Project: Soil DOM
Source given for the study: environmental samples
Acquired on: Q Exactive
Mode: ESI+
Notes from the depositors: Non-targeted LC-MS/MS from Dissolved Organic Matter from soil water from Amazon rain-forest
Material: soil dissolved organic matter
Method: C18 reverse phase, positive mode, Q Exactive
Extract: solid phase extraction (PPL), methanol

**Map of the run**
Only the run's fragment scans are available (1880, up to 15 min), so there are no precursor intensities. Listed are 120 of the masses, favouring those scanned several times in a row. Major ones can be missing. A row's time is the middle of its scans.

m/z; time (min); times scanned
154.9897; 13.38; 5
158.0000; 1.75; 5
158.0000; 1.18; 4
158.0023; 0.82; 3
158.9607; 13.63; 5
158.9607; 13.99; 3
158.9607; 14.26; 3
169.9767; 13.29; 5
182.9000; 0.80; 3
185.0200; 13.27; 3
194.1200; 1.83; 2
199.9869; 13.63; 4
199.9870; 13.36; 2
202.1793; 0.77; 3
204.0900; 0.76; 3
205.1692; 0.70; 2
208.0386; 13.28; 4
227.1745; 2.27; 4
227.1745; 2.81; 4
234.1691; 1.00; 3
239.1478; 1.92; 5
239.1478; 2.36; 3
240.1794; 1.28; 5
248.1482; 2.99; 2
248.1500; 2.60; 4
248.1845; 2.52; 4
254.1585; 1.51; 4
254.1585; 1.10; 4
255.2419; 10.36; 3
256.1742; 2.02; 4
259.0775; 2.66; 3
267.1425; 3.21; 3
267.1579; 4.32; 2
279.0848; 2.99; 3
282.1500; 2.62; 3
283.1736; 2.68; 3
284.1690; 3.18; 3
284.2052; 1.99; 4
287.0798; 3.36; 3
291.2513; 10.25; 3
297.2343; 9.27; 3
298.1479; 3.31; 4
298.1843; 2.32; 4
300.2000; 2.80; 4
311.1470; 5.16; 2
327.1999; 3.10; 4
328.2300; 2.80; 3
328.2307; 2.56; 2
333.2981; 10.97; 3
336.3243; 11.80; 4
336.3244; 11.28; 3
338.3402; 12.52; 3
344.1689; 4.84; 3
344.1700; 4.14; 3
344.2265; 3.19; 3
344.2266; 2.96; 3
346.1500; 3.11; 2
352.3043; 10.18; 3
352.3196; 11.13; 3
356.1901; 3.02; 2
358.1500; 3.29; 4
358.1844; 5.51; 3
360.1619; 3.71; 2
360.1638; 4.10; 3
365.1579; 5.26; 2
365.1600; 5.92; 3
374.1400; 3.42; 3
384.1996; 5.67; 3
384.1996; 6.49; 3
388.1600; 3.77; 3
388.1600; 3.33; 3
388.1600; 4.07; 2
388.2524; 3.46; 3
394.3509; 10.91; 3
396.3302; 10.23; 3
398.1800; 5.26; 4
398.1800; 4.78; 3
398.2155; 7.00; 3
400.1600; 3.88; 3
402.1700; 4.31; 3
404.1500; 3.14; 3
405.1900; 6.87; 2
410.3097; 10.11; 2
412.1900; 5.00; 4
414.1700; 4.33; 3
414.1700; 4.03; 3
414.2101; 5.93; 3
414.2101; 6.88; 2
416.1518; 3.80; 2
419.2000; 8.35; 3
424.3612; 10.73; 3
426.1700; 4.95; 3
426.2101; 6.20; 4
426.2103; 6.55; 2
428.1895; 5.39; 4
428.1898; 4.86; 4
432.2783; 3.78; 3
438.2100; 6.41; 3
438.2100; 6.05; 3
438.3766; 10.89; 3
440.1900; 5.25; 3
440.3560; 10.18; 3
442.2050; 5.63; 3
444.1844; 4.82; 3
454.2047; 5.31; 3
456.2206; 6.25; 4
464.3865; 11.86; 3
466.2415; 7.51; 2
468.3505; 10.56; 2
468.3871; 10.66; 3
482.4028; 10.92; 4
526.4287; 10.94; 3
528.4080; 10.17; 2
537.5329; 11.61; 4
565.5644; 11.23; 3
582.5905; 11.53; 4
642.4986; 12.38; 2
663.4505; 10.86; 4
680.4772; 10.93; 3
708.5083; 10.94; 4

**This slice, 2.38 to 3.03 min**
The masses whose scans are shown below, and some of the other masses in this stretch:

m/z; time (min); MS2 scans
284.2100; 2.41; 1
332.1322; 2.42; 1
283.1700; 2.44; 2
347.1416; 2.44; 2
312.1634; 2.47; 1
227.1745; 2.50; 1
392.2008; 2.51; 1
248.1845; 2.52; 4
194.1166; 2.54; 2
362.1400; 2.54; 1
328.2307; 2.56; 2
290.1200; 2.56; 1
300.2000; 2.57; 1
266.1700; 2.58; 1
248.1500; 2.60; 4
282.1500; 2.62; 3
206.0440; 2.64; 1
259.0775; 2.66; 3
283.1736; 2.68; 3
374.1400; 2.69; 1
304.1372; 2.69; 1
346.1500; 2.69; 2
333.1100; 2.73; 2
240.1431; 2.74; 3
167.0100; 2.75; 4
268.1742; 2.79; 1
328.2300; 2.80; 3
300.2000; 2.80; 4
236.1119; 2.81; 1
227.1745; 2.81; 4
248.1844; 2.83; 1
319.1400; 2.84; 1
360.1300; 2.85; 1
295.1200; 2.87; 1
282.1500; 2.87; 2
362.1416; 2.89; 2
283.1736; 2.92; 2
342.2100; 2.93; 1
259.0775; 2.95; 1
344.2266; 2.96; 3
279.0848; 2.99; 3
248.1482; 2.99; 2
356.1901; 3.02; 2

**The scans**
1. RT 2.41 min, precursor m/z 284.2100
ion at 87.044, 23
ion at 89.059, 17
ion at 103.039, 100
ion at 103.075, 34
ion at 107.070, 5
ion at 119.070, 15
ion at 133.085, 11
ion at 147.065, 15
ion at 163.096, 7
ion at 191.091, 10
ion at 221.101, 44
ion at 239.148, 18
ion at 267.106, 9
No annotation.

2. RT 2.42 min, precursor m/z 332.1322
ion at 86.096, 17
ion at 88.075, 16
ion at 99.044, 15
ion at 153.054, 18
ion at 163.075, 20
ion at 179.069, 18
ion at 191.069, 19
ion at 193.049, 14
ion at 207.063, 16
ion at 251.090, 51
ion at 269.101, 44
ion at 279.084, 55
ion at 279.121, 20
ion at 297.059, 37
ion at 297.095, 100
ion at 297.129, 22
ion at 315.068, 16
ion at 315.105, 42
The ion is C14H22NO8+.
Peak formulas, by exact mass: 86.096 C5H12N+; 88.075 C4H10NO+; 99.044 C5H7O2+; 153.054 C8H9O3+ (loss of C6H13NO5); 163.075 C10H11O2+ (loss of C4H11NO6); 179.069 C10H11O3+ (loss of C4H11NO5); 191.069 C11H11O3+; 251.090 C13H15O5+; 269.101 C13H17O6+ (loss of CH5NO2); 279.084 C14H15O6+ (loss of 2 H2O + NH3); 297.095 C14H17O7+ (loss of H2O + NH3)

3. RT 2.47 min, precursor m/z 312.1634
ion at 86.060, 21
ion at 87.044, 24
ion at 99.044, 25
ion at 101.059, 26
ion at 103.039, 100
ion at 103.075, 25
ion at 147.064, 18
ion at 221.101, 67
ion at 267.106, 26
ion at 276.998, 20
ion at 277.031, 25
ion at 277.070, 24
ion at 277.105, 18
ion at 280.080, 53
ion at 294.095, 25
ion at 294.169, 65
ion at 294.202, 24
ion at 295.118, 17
Precursor loses C2H7N to 267.106, C3H9NO2 to 221.101. Small ions: 103.075 C5H11O2+, 103.039 C4H7O3+, 101.059 C5H9O2+, 99.044 C5H7O2+, 87.044 C4H7O2+, 86.060 C4H8NO+.

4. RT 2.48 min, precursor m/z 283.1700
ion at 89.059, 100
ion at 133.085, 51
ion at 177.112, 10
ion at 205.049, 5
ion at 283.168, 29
Small ions: 133.085 C6H13O3+, 89.059 C4H9O2+. Possible markers: 133.085 (polyethylene glycol unit), 89.059 (polyethylene glycol unit).

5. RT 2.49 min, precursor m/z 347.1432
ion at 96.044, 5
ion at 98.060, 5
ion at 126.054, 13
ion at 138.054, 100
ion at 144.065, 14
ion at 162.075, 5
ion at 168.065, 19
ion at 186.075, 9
The ion is C14H23N2O8+. Likely class: Organooxygen compounds.
Peak formulas, by exact mass: 96.044 C5H6NO+; 98.060 C5H8NO+; 126.054 C6H8NO2+; 138.054 C7H8NO2+; 144.065 C6H10NO3+; 162.075 C6H12NO4+ (loss of C8H11NO4); 168.065 C8H10NO3+ (loss of C6H13NO5); 186.075 C8H12NO4+ (loss of C6H11NO4)

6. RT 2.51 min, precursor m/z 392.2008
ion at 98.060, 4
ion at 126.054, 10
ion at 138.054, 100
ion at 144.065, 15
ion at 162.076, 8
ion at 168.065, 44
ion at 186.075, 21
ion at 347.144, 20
Precursor loses C2H7N to 347.144. Small ions: 168.065 C8H10NO3+, 162.076 C6H12NO4+, 144.065 C6H10NO3+, 138.054 C7H8NO2+, 126.054 C6H8NO2+.

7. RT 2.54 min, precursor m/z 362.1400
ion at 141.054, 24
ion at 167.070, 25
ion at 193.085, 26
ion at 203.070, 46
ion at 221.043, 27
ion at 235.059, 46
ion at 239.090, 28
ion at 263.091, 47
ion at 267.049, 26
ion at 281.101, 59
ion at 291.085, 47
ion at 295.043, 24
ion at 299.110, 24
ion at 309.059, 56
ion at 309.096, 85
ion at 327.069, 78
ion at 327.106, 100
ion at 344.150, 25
Small ions: 167.070 C9H11O3+, 141.054 C7H9O3+.

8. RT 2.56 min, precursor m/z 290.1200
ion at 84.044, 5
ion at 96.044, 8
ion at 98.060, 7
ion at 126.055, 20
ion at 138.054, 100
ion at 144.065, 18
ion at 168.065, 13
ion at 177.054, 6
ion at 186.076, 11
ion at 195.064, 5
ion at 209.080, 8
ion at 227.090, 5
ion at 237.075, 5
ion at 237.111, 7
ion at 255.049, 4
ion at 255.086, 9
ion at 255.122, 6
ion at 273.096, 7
Small ions: 138.054 C7H8NO2+, 126.055 C6H8NO2+, 98.060 C5H8NO+, 96.044 C5H6NO+. Tentative formulas, best first: C10H21NNaO7+ 0.14; C16H20NO2S+ 0.09.

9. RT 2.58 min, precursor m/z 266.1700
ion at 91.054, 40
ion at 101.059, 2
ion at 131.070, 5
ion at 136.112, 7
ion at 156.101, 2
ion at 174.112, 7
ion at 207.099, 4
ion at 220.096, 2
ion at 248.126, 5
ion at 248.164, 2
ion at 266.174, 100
Small ions: 174.112 C8H16NO3+, 136.112 C9H14N+, 131.070 C6H11O3+, 101.059 C5H9O2+, 91.054 C7H7+. Possible markers: 91.054 (benzyl or tropylium). Tentative formulas, best first: C10H24N3O5+ 0.29.

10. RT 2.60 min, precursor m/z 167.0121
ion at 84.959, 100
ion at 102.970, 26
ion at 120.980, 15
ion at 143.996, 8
Reads as inorganic or metal-containing ion.

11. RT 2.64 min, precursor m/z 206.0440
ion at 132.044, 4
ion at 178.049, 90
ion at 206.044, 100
[M+H]+ of C10H7NO4; best candidate, uncertain: xanthurenic acid, O=C(O)c1cc(O)c2cccc(O)c2n1. Likely class: Quinolines and derivatives.
Peak formulas, by exact mass: 132.044 C8H6NO+ (loss of C2H2O3); 178.049 C9H8NO3+ (loss of CO); 206.044 C10H8NO4+ (precursor)
Possible structures for C10H7NO4 [M+H]+ (probability): xanthurenic acid, O=C(O)c1cc(O)c2cccc(O)c2n1 (65%); something else (35%)

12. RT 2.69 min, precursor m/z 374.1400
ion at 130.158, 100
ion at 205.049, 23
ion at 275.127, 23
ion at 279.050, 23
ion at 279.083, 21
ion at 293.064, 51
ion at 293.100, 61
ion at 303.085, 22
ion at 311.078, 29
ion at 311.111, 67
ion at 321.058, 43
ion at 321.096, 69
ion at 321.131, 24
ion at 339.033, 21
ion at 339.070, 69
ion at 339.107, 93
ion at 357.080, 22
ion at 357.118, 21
Small ions: 130.158 C8H20N+.

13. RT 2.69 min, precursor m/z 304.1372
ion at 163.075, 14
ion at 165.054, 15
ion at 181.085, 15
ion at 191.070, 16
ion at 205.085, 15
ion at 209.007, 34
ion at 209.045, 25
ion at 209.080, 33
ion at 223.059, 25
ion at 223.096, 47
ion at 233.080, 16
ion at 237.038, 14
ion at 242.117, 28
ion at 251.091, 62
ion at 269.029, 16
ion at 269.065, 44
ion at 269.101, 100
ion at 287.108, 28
Ion C13H22NO7+, likely [M+NH4]+ of C13H18O7; structure open.
Peak formulas, by exact mass: 163.075 C10H11O2+; 165.054 C9H9O3+; 181.085 C10H13O3+ (loss of C3H9NO4); 191.070 C11H11O3+; 205.085 C12H13O3+; 209.080 C11H13O4+; 223.059 C11H11O5+; 223.096 C12H15O4+; 233.080 C13H13O4+; 251.091 C13H15O5+ (loss of 2 H2O + NH3); 269.101 C13H17O6+ (loss of H2O + NH3)

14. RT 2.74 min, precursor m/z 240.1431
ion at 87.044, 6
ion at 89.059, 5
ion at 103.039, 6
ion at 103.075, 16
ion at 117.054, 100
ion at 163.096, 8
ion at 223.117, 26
The ion is C9H22NO6+. Likely class: Carboxylic acids and derivatives.
Peak formulas, by exact mass: 87.044 C4H7O2+; 89.059 C4H9O2+ (loss of C5H13NO4); 103.039 C4H7O3+; 103.075 C5H11O2+ (loss of C4H11NO4); 117.054 C5H9O3+; 163.096 C7H15O4+ (loss of C2H7NO2); 223.117 C9H19O6+ (loss of NH3)

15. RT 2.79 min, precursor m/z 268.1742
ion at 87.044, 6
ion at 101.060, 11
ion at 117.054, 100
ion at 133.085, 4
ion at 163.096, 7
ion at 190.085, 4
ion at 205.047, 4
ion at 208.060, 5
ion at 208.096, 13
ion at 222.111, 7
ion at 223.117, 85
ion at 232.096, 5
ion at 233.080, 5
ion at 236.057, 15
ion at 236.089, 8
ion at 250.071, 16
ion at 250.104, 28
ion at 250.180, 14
Ion C11H26NO6+, likely [M+NH4]+ of C11H22O6; structure open. Likely class: Carboxylic acids and derivatives.
Peak formulas, by exact mass: 87.044 C4H7O2+; 101.060 C5H9O2+; 117.054 C5H9O3+; 133.085 C6H13O3+ (loss of C5H13NO3); 163.096 C7H15O4+ (loss of C4H11NO2); 223.117 C9H19O6+ (loss of C2H7N)
Possible structures for C11H22O6 [M+NH4]+ (probability): methyl 2-[2-[2-(2-ethoxyethoxy)ethoxy]ethoxy]acetate, CCOCCOCCOCCOCC(=O)OC (11%); something else (89%)

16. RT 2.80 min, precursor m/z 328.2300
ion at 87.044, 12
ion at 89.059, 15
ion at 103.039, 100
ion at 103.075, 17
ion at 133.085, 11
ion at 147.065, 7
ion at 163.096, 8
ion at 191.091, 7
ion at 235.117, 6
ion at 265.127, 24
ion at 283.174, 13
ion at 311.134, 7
Ion C14H34NO7+, likely [M+NH4]+ of C14H30O7; structure open.
Peak formulas, by exact mass: 87.044 C4H7O2+; 89.059 C4H9O2+; 103.039 C4H7O3+; 103.075 C5H11O2+; 133.085 C6H13O3+; 147.065 C6H11O4+; 163.096 C7H15O4+; 283.174 C12H27O7+ (loss of C2H7N)

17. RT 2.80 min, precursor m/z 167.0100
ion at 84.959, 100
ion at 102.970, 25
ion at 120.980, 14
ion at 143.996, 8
Likely calcium adduct ion: CaC3H8N2O2Na+.

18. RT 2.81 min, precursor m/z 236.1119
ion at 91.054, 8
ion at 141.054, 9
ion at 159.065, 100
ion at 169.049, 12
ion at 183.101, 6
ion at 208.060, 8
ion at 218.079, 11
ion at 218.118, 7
The ion is C9H18NO6+.
Peak formulas, by exact mass: 91.054 C7H7+; 141.054 C7H9O3+; 159.065 C7H11O4+ (loss of C2H7NO2); 169.049 C8H9O4+

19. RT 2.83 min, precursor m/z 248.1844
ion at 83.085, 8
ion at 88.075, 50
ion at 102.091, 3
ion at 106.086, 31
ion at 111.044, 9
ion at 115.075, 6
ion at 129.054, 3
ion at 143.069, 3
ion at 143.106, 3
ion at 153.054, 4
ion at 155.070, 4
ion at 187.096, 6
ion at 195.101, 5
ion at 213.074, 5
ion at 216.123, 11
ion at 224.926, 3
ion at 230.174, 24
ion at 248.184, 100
The ion is C12H26NO4+.
Peak formulas, by exact mass: 83.085 C6H11+ (loss of C6H15NO4); 88.075 C4H10NO+ (loss of C8H16O3); 102.091 C5H12NO+ (loss of C7H14O3); 106.086 C4H12NO2+ (loss of C8H14O2); 111.044 C6H7O2+; 115.075 C6H11O2+ (loss of C6H15NO2); 129.054 C6H9O3+; 143.106 C8H15O2+ (loss of C4H11NO2); 230.174 C12H24NO3+ (loss of H2O); 248.184 C12H26NO4+ (precursor)

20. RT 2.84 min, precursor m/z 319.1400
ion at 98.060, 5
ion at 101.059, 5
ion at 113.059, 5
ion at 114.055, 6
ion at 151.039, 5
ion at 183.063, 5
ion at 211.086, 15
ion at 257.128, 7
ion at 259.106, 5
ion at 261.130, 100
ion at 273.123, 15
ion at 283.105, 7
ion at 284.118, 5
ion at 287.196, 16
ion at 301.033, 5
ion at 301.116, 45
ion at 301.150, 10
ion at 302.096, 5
Small ions: 114.055 C5H8NO2+, 101.059 C5H9O2+, 98.060 C5H8NO+.

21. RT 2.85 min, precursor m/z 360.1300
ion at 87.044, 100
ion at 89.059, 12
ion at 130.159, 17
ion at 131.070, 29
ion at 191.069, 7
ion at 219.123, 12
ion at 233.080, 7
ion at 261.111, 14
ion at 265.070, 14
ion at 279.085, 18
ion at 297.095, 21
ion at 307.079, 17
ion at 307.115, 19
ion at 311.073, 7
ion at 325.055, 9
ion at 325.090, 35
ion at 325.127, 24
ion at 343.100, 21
Small ions: 131.070 C6H11O3+, 130.159 C8H20N+, 89.059 C4H9O2+, 87.044 C4H7O2+.

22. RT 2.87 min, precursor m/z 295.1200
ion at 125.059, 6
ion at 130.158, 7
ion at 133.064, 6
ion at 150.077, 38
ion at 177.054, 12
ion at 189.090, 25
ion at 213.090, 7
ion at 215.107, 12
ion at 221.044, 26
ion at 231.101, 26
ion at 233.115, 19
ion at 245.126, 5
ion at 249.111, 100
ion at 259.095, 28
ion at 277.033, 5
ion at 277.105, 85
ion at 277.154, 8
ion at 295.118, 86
Small ions: 125.059 C7H9O2+.

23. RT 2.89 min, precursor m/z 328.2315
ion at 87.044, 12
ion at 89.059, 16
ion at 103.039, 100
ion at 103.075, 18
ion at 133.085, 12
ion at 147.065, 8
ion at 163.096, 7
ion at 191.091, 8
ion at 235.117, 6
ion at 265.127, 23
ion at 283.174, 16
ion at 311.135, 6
Ion C14H34NO7+, likely [M+NH4]+ of C14H30O7; structure open. Likely class: Organooxygen compounds.
Peak formulas, by exact mass: 87.044 C4H7O2+; 89.059 C4H9O2+; 103.039 C4H7O3+; 103.075 C5H11O2+; 133.085 C6H13O3+; 147.065 C6H11O4+; 163.096 C7H15O4+; 283.174 C12H27O7+ (loss of C2H7N)

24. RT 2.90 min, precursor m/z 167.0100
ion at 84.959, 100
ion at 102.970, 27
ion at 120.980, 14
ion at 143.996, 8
Likely calcium adduct ion: CaC3H8N2O2Na+.

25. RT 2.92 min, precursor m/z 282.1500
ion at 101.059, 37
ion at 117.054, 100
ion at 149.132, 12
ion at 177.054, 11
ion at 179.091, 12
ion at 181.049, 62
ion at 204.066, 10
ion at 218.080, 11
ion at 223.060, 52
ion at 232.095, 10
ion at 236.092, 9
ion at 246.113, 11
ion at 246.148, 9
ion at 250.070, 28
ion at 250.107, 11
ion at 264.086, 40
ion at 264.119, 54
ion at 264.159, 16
Small ions: 149.132 C11H17+, 101.059 C5H9O2+.

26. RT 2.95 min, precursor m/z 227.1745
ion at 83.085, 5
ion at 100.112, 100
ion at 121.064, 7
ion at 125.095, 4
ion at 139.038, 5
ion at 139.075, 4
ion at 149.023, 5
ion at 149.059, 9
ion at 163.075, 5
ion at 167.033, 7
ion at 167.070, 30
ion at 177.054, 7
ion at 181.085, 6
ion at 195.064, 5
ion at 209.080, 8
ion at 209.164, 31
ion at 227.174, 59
[M+H]+ of C12H22N2O2; best candidate, uncertain: 1,8-diazacyclotetradecane-2,7-dione, O=C1CCCCC(=O)NCCCCCCN1. A better scan would help confirm this.
Peak formulas, by exact mass: 83.085 C6H11+ (loss of C6H12N2O2); 100.112 C6H14N+ (loss of C6H9NO2); 121.064 C8H9O+; 125.095 C8H13O+ (loss of C4H10N2O); 139.075 C8H11O2+ (loss of C4H12N2); 209.164 C12H21N2O+ (loss of H2O); 227.174 C12H23N2O2+ (precursor)
Possible structures for C12H22N2O2 [M+H]+ (probability): 1,8-diazacyclotetradecane-2,7-dione, O=C1CCCCC(=O)NCCCCCCN1 (59%); something else (41%)

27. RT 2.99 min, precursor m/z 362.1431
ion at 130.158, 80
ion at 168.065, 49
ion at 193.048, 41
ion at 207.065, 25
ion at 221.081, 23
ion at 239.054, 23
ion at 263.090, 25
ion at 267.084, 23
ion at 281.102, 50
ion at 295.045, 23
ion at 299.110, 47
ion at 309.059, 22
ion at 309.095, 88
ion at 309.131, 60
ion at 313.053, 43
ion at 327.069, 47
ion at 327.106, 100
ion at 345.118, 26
Best ion formula, uncertain: C15H24NO9+.
Peak formulas, by exact mass: 130.158 C8H20N+; 168.065 C8H10NO3+ (loss of C7H14O6); 193.048 C10H9O4+; 221.081 C12H13O4+; 263.090 C14H15O5+; 267.084 C13H15O6+; 281.102 C14H17O6+; 309.095 C15H17O7+ (loss of 2 H2O + NH3); 327.106 C15H19O8+ (loss of H2O + NH3); 345.118 C15H21O9+ (loss of NH3)

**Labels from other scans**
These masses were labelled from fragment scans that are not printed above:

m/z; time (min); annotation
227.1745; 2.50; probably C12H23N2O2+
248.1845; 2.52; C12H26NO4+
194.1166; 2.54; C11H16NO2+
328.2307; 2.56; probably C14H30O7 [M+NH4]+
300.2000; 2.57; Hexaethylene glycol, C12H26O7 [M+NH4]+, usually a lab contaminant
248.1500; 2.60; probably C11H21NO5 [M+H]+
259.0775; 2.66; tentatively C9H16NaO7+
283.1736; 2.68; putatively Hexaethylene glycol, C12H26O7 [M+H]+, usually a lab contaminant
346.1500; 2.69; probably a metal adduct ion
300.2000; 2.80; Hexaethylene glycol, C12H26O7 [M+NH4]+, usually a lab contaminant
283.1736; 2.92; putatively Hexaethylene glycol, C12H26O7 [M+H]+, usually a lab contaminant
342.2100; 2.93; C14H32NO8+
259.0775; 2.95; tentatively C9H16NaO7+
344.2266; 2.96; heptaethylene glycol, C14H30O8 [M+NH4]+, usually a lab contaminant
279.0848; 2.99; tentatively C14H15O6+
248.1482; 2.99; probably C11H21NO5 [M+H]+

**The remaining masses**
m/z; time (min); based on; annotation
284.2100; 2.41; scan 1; unknown
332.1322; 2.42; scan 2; C14H22NO8+
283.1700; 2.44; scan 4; unknown
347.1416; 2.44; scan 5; C14H23N2O8+
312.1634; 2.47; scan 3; unknown
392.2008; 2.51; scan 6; unknown
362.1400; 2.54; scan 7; unknown
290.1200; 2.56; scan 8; unknown
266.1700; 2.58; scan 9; unknown
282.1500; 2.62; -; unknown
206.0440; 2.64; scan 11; tentatively xanthurenic acid, C10H7NO4 [M+H]+
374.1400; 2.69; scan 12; unknown
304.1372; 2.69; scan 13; probably C13H18O7 [M+NH4]+
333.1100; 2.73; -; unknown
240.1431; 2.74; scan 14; C9H22NO6+
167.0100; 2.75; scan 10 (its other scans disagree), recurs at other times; probably an inorganic or metal-containing ion (perhaps background, or a peak's tail)
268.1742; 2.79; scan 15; probably C11H22O6 [M+NH4]+
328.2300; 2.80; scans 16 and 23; probably C14H30O7 [M+NH4]+
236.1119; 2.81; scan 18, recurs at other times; C9H18NO6+ (perhaps background, or a peak's tail)
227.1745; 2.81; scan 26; tentatively 1,8-diazacyclotetradecane-2,7-dione, C12H22N2O2 [M+H]+, usually a lab contaminant
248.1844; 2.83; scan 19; C12H26NO4+
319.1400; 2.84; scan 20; unknown
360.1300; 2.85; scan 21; unknown
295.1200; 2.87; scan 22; unknown
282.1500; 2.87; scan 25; unknown
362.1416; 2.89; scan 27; tentatively C15H24NO9+
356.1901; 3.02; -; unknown